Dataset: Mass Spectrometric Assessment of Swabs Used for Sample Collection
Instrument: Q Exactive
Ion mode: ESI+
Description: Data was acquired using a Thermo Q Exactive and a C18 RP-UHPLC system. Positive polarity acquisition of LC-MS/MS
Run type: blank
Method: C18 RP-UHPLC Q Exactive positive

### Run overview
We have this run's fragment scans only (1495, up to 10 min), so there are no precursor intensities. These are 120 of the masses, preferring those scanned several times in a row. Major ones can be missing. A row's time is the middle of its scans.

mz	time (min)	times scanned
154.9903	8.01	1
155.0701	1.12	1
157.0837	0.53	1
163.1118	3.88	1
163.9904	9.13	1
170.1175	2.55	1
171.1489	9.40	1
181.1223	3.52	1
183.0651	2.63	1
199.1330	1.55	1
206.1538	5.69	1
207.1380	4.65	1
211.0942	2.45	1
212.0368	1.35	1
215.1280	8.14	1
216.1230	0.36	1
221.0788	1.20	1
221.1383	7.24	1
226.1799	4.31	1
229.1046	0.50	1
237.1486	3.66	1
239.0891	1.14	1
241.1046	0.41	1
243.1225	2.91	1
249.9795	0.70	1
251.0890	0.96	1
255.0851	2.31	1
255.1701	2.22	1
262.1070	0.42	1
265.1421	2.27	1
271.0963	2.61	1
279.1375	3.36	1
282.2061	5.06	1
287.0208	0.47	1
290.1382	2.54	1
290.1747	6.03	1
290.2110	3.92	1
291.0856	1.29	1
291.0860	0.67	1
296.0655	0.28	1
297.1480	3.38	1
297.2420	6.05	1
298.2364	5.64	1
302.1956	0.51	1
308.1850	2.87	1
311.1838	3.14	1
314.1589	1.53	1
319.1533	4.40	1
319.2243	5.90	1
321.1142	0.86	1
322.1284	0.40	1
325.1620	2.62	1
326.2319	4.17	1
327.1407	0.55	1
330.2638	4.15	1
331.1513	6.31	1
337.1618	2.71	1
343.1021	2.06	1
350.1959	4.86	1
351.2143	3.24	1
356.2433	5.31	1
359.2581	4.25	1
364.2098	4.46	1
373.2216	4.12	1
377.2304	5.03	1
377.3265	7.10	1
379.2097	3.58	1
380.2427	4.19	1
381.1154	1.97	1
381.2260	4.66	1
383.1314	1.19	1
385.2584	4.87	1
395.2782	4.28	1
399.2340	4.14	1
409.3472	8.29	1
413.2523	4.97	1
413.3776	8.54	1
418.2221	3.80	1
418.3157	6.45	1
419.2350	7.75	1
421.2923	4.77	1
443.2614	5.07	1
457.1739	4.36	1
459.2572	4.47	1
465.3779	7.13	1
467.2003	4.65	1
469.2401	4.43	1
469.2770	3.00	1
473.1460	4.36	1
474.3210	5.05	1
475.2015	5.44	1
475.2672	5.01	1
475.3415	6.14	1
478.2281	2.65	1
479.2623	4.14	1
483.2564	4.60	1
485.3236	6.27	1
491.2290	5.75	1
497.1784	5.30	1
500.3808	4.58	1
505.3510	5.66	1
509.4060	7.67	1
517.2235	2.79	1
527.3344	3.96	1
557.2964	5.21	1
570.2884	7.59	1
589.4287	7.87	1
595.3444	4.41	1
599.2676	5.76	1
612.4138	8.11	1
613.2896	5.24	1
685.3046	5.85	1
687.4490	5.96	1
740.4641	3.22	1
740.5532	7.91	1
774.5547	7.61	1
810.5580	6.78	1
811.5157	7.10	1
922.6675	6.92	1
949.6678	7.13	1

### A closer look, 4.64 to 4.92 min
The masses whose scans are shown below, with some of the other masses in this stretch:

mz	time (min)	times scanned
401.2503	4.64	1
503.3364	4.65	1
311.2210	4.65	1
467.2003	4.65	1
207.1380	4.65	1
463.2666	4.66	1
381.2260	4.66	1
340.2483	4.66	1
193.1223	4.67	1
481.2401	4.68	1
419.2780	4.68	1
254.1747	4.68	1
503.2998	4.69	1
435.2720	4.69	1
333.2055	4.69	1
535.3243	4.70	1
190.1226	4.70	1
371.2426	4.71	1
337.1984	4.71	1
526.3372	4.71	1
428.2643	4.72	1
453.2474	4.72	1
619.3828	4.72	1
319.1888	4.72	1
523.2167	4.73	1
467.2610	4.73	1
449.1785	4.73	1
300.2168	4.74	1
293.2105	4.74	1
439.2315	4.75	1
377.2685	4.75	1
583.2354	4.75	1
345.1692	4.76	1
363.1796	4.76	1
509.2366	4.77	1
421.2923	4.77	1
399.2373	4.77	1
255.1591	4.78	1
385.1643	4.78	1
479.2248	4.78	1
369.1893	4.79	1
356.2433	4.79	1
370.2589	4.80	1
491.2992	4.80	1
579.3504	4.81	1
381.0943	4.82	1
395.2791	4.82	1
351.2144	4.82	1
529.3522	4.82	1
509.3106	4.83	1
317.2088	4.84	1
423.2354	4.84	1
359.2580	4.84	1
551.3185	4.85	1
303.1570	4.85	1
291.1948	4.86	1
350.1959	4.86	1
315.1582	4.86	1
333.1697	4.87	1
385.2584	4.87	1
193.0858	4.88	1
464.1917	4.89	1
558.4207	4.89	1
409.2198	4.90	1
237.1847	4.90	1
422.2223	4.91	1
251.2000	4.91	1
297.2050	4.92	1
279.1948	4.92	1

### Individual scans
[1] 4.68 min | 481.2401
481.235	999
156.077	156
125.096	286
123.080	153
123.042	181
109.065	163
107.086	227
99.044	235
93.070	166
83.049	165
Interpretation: Small ions: 156.077 C6H10N3O2+, 109.065 C7H9O+, 107.086 C8H11+, 99.044 C5H7O2+, 93.070 C7H9+, 83.049 C5H7O+. Candidate ion formulas, none certain: C21H33N6O7+, score 0.17. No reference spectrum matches.

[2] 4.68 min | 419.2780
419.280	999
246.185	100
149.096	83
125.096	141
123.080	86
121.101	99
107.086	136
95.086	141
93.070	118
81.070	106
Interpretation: Candidate ion formulas, none certain: C25H39O5+, score 0.57. If C25H39O5+: assigned ions: 149.096 C10H13O+, 121.101 C9H13+, 107.086 C8H11+, 95.086 C7H11+, 93.070 C7H9+, 81.070 C6H9+. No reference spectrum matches. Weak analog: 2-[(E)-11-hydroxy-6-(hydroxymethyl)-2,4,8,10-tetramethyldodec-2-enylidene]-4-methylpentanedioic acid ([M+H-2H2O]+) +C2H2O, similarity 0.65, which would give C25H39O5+.

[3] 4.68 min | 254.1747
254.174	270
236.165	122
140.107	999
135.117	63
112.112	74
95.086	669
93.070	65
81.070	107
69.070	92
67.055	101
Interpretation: Ion C14H24NO3+, likely [M+H]+ of C14H23NO3; structure open.
Assigned peaks:
  254.174 = precursor
  236.165 = C14H22NO2+ (loss of H2O)
  140.107 = C8H14NO+
  135.117 = C10H15+
  112.112 = C7H14N+
  95.086 = C7H11+
  93.070 = C7H9+
  81.070 = C6H9+
  69.070 = C5H9+
  67.055 = C5H7+

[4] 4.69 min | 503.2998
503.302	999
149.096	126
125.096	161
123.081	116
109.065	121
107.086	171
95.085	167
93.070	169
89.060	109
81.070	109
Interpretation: Candidate ion formulas, none certain: C29H43O7+, score 0.85. Top candidate: [M+H]+ of C29H42O7. If C29H43O7+: fragment formulas: 149.096 C10H13O+, 109.065 C7H9O+, 107.086 C8H11+, 95.085 C7H11+, 93.070 C7H9+, 81.070 C6H9+. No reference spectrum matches. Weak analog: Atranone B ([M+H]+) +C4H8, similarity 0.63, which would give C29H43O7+.

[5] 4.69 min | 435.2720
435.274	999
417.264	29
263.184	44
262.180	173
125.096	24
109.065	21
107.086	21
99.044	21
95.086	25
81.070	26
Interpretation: Best ion formula, uncertain: C23H40NaO6+. Another ion of the same compound would help confirm this.

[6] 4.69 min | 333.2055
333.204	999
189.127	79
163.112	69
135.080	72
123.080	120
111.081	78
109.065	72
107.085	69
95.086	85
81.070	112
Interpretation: Ion formula C20H29O4+; adduct and structure open.
Assigned peaks:
  333.204 = precursor
  189.127 = C13H17O+
  163.112 = C11H15O+
  135.080 = C9H11O+
  111.081 = C7H11O+
  109.065 = C7H9O+
  107.085 = C8H11+
  95.086 = C7H11+
  81.070 = C6H9+

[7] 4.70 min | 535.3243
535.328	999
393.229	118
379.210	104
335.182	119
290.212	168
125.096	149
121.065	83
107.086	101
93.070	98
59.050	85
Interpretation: Small ions: 121.065 C8H9O+, 107.086 C8H11+, 93.070 C7H9+, 59.050 C3H7O+. No formula scored well. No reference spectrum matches.

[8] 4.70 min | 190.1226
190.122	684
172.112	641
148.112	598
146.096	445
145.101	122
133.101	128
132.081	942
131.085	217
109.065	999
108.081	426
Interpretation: Ion C12H16NO+, likely [M+H]+ of C12H15NO; structure open.
Assigned peaks:
  190.122 = precursor
  172.112 = C12H14N+ (loss of H2O)
  148.112 = C10H14N+ (loss of C2H2O)
  146.096 = C10H12N+ (loss of C2H4O)
  145.101 = C11H13+ (loss of CH3NO)
  133.101 = C10H13+ (loss of C2H3NO)
  132.081 = C9H10N+ (loss of C3H6O)
  131.085 = C10H11+ (loss of C2H5NO)
  109.065 = C7H9O+ (loss of C5H7N)
  108.081 = C7H10N+ (loss of C5H6O)

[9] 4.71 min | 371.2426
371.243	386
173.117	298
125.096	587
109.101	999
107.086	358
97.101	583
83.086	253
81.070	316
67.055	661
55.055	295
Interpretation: Ion C20H35O6+, likely [M+H]+ of C20H34O6; structure open.
Assigned peaks:
  371.243 = precursor
  173.117 = C9H17O3+
  109.101 = C8H13+
  107.086 = C8H11+
  97.101 = C7H13+
  83.086 = C6H11+
  81.070 = C6H9+
  67.055 = C5H7+
  55.055 = C4H7+

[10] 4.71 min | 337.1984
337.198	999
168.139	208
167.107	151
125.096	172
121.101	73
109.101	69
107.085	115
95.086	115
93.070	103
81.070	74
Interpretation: Best ion formula, uncertain: C17H30NaO5+. Another ion of the same compound would help confirm this.
Assigned peaks:
  337.198 = precursor
  167.107 = C10H15O2+
  121.101 = C9H13+
  109.101 = C8H13+
  107.085 = C8H11+
  95.086 = C7H11+
  93.070 = C7H9+
  81.070 = C6H9+

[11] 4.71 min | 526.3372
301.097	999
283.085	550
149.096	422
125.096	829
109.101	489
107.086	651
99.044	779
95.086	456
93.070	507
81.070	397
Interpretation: Small ions: 149.096 C10H13O+, 109.101 C8H13+, 107.086 C8H11+, 99.044 C5H7O2+, 95.086 C7H11+, 93.070 C7H9+, 81.070 C6H9+. No formula scored well. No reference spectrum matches.

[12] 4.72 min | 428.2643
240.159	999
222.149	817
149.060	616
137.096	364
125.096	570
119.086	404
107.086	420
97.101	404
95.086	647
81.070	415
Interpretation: Candidate ion formulas, none certain: C22H38NO7+, score 0.89. If C22H38NO7+: fragment formulas: 240.159 C13H22NO3+, 222.149 C13H20NO2+, 149.060 C9H9O2+, 137.096 C9H13O+, 119.086 C9H11+, 107.086 C8H11+, 97.101 C7H13+, 95.086 C7H11+, 81.070 C6H9+. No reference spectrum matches.

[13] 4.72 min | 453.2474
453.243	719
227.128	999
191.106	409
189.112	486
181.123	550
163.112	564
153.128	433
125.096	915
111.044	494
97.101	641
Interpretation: The ion at 227.128 would be the monomer if this is a proton-bound dimer. Candidate ion formulas, none certain: C24H37O8+, score 0.81. If C24H37O8+: fragments: 227.128 C12H19O4+, 191.106 C12H15O2+, 189.112 C9H17O4+, 181.123 C11H17O2+, 163.112 C11H15O+, 153.128 C10H17O+, 111.044 C6H7O2+, 97.101 C7H13+. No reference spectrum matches.

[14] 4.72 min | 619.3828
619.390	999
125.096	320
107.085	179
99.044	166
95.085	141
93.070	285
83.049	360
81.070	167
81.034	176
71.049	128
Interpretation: Candidate ion formulas, none certain: C35H55O9+, score 0.72. If C35H55O9+: peaks explained: 107.085 C8H11+, 99.044 C5H7O2+, 95.085 C7H11+, 93.070 C7H9+, 83.049 C5H7O+, 81.070 C6H9+, 81.034 C5H5O+, 71.049 C4H7O+. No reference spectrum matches.

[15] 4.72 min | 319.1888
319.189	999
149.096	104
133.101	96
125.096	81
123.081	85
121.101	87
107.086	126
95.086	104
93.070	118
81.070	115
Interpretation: Ion formula C19H27O4+; adduct and structure open.
Assigned peaks:
  319.189 = precursor
  149.096 = C10H13O+
  133.101 = C10H13+
  121.101 = C9H13+
  107.086 = C8H11+
  95.086 = C7H11+
  93.070 = C7H9+
  81.070 = C6H9+

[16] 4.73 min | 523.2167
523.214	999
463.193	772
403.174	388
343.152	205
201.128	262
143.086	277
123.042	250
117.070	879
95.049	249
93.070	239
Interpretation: Ion C24H36NaO11+, likely [M+Na]+ of C24H36O11; structure open.
Assigned peaks:
  523.214 = precursor
  463.193 = C22H32NaO9+ (loss of C2H4O2)
  343.152 = C18H24NaO5+
  201.128 = C14H17O+
  143.086 = C11H11+
  123.042 = C5H8NaO2+
  117.070 = C9H9+
  95.049 = C6H7O+
  93.070 = C7H9+

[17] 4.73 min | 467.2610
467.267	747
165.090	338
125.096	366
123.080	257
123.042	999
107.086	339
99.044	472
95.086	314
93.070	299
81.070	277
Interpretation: Small ions: 107.086 C8H11+, 99.044 C5H7O2+, 95.086 C7H11+, 93.070 C7H9+, 81.070 C6H9+. Candidate ion formulas, none certain: C23H40NaO8+, score 0.19. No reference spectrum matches.

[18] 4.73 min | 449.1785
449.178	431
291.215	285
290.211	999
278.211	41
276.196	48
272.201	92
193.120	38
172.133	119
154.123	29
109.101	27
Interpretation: Best ion formula, uncertain: C21H30NaO9+. This scan alone may not settle the call.

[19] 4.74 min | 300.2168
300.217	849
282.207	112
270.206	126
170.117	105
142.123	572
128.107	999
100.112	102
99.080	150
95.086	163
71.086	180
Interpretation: Ion formula C16H30NO4+; adduct and structure open.
Assigned peaks:
  300.217 = precursor
  282.207 = C16H28NO3+ (loss of H2O)
  270.206 = C15H28NO3+ (loss of CH2O)
  170.117 = C9H16NO2+
  142.123 = C8H16NO+
  128.107 = C7H14NO+
  100.112 = C6H14N+
  99.080 = C6H11O+
  95.086 = C7H11+
  71.086 = C5H11+

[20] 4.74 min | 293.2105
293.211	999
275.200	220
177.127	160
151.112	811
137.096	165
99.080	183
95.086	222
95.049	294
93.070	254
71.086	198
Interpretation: Ion formula C18H29O3+; adduct and structure open.
Assigned peaks:
  293.211 = precursor
  275.200 = C18H27O2+ (loss of H2O)
  177.127 = C12H17O+
  151.112 = C10H15O+
  137.096 = C9H13O+
  99.080 = C6H11O+
  95.086 = C7H11+
  95.049 = C6H7O+
  93.070 = C7H9+
  71.086 = C5H11+

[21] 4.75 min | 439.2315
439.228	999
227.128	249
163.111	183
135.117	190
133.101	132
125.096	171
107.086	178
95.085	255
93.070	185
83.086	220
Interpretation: Small ions: 135.117 C10H15+, 133.101 C10H13+, 107.086 C8H11+, 95.085 C7H11+, 93.070 C7H9+, 83.086 C6H11+. No formula scored well. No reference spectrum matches.

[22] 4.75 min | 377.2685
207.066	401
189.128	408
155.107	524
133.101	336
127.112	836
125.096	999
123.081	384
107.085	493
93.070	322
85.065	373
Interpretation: Ion formula C23H37O4+; adduct and structure open. Another ion of the same compound would help confirm this.
Assigned peaks:
  207.066 = C11H11O4+
  189.128 = C13H17O+
  155.107 = C9H15O2+
  133.101 = C10H13+
  127.112 = C8H15O+
  107.085 = C8H11+
  93.070 = C7H9+
  85.065 = C5H9O+

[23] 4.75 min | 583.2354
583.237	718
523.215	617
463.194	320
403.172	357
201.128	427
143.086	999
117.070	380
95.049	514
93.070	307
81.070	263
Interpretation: Best ion formula, uncertain: C26H40NaO13+.
Assigned peaks:
  583.237 = precursor
  523.215 = C24H36NaO11+ (loss of C2H4O2)
  463.194 = C22H32NaO9+
  403.172 = C20H28NaO7+
  201.128 = C14H17O+
  143.086 = C11H11+
  117.070 = C9H9+
  95.049 = C6H7O+
  93.070 = C7H9+
  81.070 = C6H9+

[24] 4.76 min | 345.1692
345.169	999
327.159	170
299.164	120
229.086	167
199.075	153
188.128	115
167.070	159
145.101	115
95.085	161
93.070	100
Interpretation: Ion formula C20H25O5+; adduct and structure open.
Assigned peaks:
  345.169 = precursor
  327.159 = C20H23O4+ (loss of H2O)
  299.164 = C19H23O3+ (loss of CH2O2)
  229.086 = C14H13O3+
  199.075 = C13H11O2+
  167.070 = C9H11O3+
  145.101 = C11H13+
  95.085 = C7H11+
  93.070 = C7H9+

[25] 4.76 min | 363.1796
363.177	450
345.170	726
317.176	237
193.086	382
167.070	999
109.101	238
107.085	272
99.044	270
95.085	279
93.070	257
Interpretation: Ion formula C20H27O6+; adduct and structure open.
Assigned peaks:
  363.177 = precursor
  345.170 = C20H25O5+ (loss of H2O)
  317.176 = C19H25O4+ (loss of CH2O2)
  193.086 = C11H13O3+
  167.070 = C9H11O3+
  109.101 = C8H13+
  107.085 = C8H11+
  99.044 = C5H7O2+
  95.085 = C7H11+
  93.070 = C7H9+

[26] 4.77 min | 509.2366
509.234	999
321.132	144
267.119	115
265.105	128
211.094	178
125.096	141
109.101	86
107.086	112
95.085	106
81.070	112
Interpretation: Small ions: 109.101 C8H13+, 107.086 C8H11+, 95.085 C7H11+, 81.070 C6H9+. No formula scored well. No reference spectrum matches. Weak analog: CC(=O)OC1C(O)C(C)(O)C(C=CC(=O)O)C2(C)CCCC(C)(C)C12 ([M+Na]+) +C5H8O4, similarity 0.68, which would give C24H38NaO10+.

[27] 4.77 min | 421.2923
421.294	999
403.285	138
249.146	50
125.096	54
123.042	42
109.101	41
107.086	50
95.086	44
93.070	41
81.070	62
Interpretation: Small ions: 109.101 C8H13+, 107.086 C8H11+, 95.086 C7H11+, 93.070 C7H9+, 81.070 C6H9+. No formula scored well. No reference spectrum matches. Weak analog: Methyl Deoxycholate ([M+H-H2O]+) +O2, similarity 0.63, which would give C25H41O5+.

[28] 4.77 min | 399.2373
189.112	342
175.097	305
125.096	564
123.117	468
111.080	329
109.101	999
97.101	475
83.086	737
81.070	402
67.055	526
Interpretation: Ion C21H35O7+, likely [M+H]+ of C21H34O7; structure open. This scan alone may not settle the call.
Assigned peaks:
  189.112 = C9H17O4+
  175.097 = C8H15O4+
  123.117 = C9H15+
  111.080 = C7H11O+
  109.101 = C8H13+
  97.101 = C7H13+
  83.086 = C6H11+
  81.070 = C6H9+
  67.055 = C5H7+

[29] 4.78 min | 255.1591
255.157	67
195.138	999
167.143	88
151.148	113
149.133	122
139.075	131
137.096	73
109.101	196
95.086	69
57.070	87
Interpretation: Ion formula C14H23O4+; adduct and structure open.
Assigned peaks:
  255.157 = precursor
  195.138 = C12H19O2+ (loss of C2H4O2)
  167.143 = C11H19O+ (loss of C3H4O3)
  151.148 = C11H19+
  149.133 = C11H17+
  139.075 = C8H11O2+
  137.096 = C9H13O+
  109.101 = C8H13+
  95.086 = C7H11+
  57.070 = C4H9+

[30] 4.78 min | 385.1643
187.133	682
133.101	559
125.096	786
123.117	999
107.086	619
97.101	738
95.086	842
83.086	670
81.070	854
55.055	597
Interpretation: The ion is best explained as C22H25O6+.
Assigned peaks:
  187.133 = C10H19O3+
  133.101 = C10H13+
  123.117 = C9H15+
  107.086 = C8H11+
  97.101 = C7H13+
  95.086 = C7H11+
  83.086 = C6H11+
  81.070 = C6H9+
  55.055 = C4H7+

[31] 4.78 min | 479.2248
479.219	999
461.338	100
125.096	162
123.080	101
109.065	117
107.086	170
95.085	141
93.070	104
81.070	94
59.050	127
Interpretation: Small ions: 109.065 C7H9O+, 107.086 C8H11+, 95.085 C7H11+, 93.070 C7H9+, 81.070 C6H9+, 59.050 C3H7O+. Candidate ion formulas, none certain: C29H35O4S+, score 0.32; C23H36NaO9+, score 0.26. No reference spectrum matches.

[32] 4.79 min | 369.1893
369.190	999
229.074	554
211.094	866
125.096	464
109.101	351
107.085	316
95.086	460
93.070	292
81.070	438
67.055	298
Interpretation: Ion C17H30NaO7+, likely [M+Na]+ of C17H30O7; structure open. This scan alone may not settle the call.
Assigned peaks:
  369.190 = precursor
  211.094 = C9H16NaO4+
  109.101 = C8H13+
  107.085 = C8H11+
  95.086 = C7H11+
  93.070 = C7H9+
  81.070 = C6H9+
  67.055 = C5H7+

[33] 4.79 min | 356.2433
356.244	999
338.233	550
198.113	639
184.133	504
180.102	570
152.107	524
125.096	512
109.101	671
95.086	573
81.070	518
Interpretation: Best ion formula, uncertain: C19H34NO5+.
Assigned peaks:
  356.244 = precursor
  338.233 = C19H32NO4+ (loss of H2O)
  198.113 = C10H16NO3+
  184.133 = C10H18NO2+
  180.102 = C10H14NO2+
  152.107 = C9H14NO+
  109.101 = C8H13+
  95.086 = C7H11+
  81.070 = C6H9+

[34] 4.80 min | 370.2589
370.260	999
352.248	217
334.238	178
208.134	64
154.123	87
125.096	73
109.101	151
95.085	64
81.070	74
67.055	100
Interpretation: Ion formula C20H36NO5+; adduct and structure open.
Assigned peaks:
  370.260 = precursor
  352.248 = C20H34NO4+ (loss of H2O)
  334.238 = C20H32NO3+ (loss of 2 H2O)
  208.134 = C12H18NO2+
  154.123 = C9H16NO+
  109.101 = C8H13+
  95.085 = C7H11+
  81.070 = C6H9+
  67.055 = C5H7+

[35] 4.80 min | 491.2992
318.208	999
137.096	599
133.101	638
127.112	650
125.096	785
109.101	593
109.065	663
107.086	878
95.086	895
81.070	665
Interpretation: Best ion formula, uncertain: C28H43O7+. This scan alone may not settle the call.
Assigned peaks:
  137.096 = C9H13O+
  133.101 = C10H13+
  127.112 = C8H15O+
  109.101 = C8H13+
  109.065 = C7H9O+
  107.086 = C8H11+
  95.086 = C7H11+
  81.070 = C6H9+

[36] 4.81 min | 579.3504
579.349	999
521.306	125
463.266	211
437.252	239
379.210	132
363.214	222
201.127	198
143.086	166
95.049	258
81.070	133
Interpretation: Small ions: 143.086 C11H11+, 95.049 C6H7O+, 81.070 C6H9+. Candidate ion formulas, none certain: C30H52NaO9+, score 0.20. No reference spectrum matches.

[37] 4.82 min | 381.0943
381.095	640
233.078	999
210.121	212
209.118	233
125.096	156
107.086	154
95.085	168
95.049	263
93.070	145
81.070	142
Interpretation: Candidate ion formulas, none certain: C14H22O10P+, score 0.60; C19H18NaO7+, score 0.34. If C14H22O10P+: fragment formulas: 233.078 C6H18O7P+, 209.118 C12H17O3+, 107.086 C8H11+, 95.085 C7H11+, 95.049 C6H7O+, 93.070 C7H9+, 81.070 C6H9+. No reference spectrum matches.

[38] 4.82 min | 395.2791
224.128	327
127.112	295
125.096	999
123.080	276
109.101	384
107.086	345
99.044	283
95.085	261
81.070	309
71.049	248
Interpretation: Ion formula C23H39O5+; adduct and structure open.
Assigned peaks:
  127.112 = C8H15O+
  109.101 = C8H13+
  107.086 = C8H11+
  99.044 = C5H7O2+
  95.085 = C7H11+
  81.070 = C6H9+
  71.049 = C4H7O+

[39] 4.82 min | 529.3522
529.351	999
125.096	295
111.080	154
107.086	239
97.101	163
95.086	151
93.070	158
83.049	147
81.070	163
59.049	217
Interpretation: Precursor ion composition C32H49O6+; no structure assigned.
Assigned peaks:
  529.351 = precursor
  111.080 = C7H11O+
  107.086 = C8H11+
  97.101 = C7H13+
  95.086 = C7H11+
  93.070 = C7H9+
  83.049 = C5H7O+
  81.070 = C6H9+
  59.049 = C3H7O+

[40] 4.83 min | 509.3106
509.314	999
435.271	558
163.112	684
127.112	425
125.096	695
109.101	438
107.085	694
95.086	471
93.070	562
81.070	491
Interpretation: Candidate ion formulas, none certain: C28H45O8+, score 0.82. If C28H45O8+: fragments: 163.112 C11H15O+, 127.112 C8H15O+, 109.101 C8H13+, 107.085 C8H11+, 95.086 C7H11+, 93.070 C7H9+, 81.070 C6H9+. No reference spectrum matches.

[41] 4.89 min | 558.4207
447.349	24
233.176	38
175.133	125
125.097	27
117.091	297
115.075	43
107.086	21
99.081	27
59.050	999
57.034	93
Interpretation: [M+NH4]+ of C27H56O10, probably PPG (9), CC(O)COC(C)COC(C)COC(C)COC(C)COC(C)COC(C)COC(C)COC(C)CO.
Assigned peaks:
  175.133 = C9H19O3+
  117.091 = C6H13O2+
  115.075 = C6H11O2+
  59.050 = C3H7O+
  57.034 = C3H5O+
Ranked candidates for C27H56O10 [M+NH4]+:
  PPG (9), CC(O)COC(C)COC(C)COC(C)COC(C)COC(C)COC(C)COC(C)COC(C)CO (0.90)
  something else (0.10)

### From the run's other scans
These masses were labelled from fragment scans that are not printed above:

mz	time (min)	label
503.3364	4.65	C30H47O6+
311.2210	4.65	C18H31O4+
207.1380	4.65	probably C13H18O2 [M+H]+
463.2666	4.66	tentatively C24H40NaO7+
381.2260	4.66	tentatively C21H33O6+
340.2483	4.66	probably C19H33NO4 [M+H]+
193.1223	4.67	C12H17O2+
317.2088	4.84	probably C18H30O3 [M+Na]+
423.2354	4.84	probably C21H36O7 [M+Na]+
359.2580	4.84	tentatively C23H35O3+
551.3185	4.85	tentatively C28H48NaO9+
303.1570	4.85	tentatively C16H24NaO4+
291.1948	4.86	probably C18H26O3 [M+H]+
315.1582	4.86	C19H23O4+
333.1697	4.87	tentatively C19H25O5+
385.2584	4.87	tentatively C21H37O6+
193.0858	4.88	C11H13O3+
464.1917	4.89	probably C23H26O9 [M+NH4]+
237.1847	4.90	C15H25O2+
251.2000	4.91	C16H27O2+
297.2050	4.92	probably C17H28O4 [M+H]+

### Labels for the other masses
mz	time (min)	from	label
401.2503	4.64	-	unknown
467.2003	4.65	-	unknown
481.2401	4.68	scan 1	unknown
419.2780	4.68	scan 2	unknown
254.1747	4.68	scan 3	probably C14H23NO3 [M+H]+
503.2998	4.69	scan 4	unknown
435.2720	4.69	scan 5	tentatively C23H40NaO6+
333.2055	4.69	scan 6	C20H29O4+
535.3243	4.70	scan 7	unknown
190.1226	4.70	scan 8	probably C12H15NO [M+H]+
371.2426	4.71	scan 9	probably C20H34O6 [M+H]+
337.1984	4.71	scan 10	tentatively C17H30NaO5+
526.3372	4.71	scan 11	unknown
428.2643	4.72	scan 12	unknown
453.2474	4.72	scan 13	unknown
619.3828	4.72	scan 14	unknown
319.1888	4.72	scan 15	C19H27O4+
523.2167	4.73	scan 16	probably C24H36O11 [M+Na]+
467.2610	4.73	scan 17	unknown
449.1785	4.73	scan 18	tentatively C21H30NaO9+
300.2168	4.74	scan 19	C16H30NO4+
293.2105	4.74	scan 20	C18H29O3+
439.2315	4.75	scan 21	unknown
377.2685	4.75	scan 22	probably C23H37O4+
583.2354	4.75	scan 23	tentatively C26H40NaO13+
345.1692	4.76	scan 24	C20H25O5+
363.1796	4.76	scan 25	C20H27O6+
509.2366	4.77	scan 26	unknown
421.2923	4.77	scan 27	unknown
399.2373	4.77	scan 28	probably C21H34O7 [M+H]+
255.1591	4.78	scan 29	C14H23O4+
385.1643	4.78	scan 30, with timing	C22H25O6+, though it may just be [M+K]+ of the molecule that gives 369.1893 (C17H30O7)
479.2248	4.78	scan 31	unknown
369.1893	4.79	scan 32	probably C17H30O7 [M+Na]+
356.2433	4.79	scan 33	tentatively C19H34NO5+
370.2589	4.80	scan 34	C20H36NO5+
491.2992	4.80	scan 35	tentatively C28H43O7+
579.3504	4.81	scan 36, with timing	probably [M+K]+ of the molecule that gives 558.4207 (likely PPG (9)), usually a lab contaminant
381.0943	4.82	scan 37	unknown
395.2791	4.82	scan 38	C23H39O5+
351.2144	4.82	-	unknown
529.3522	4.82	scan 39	C32H49O6+
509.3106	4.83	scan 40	unknown
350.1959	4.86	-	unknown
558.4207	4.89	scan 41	likely PPG (9), C27H56O10 [M+NH4]+, usually a lab contaminant
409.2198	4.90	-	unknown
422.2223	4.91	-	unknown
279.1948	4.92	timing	probably [M+H-H2O]+ of the molecule that gives 297.2050 (C17H28O4)

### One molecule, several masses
- At 4.89 min, 2 masses probably come from one molecule, likely PPG (9) (C27H56O10), usually a lab contaminant: 558.4207 [M+NH4]+ and 579.3504 [M+K]+.
- At 4.92 min, 2 masses probably come from one molecule, C17H28O4: 297.2050 [M+H]+ and 279.1948 [M+H-H2O]+.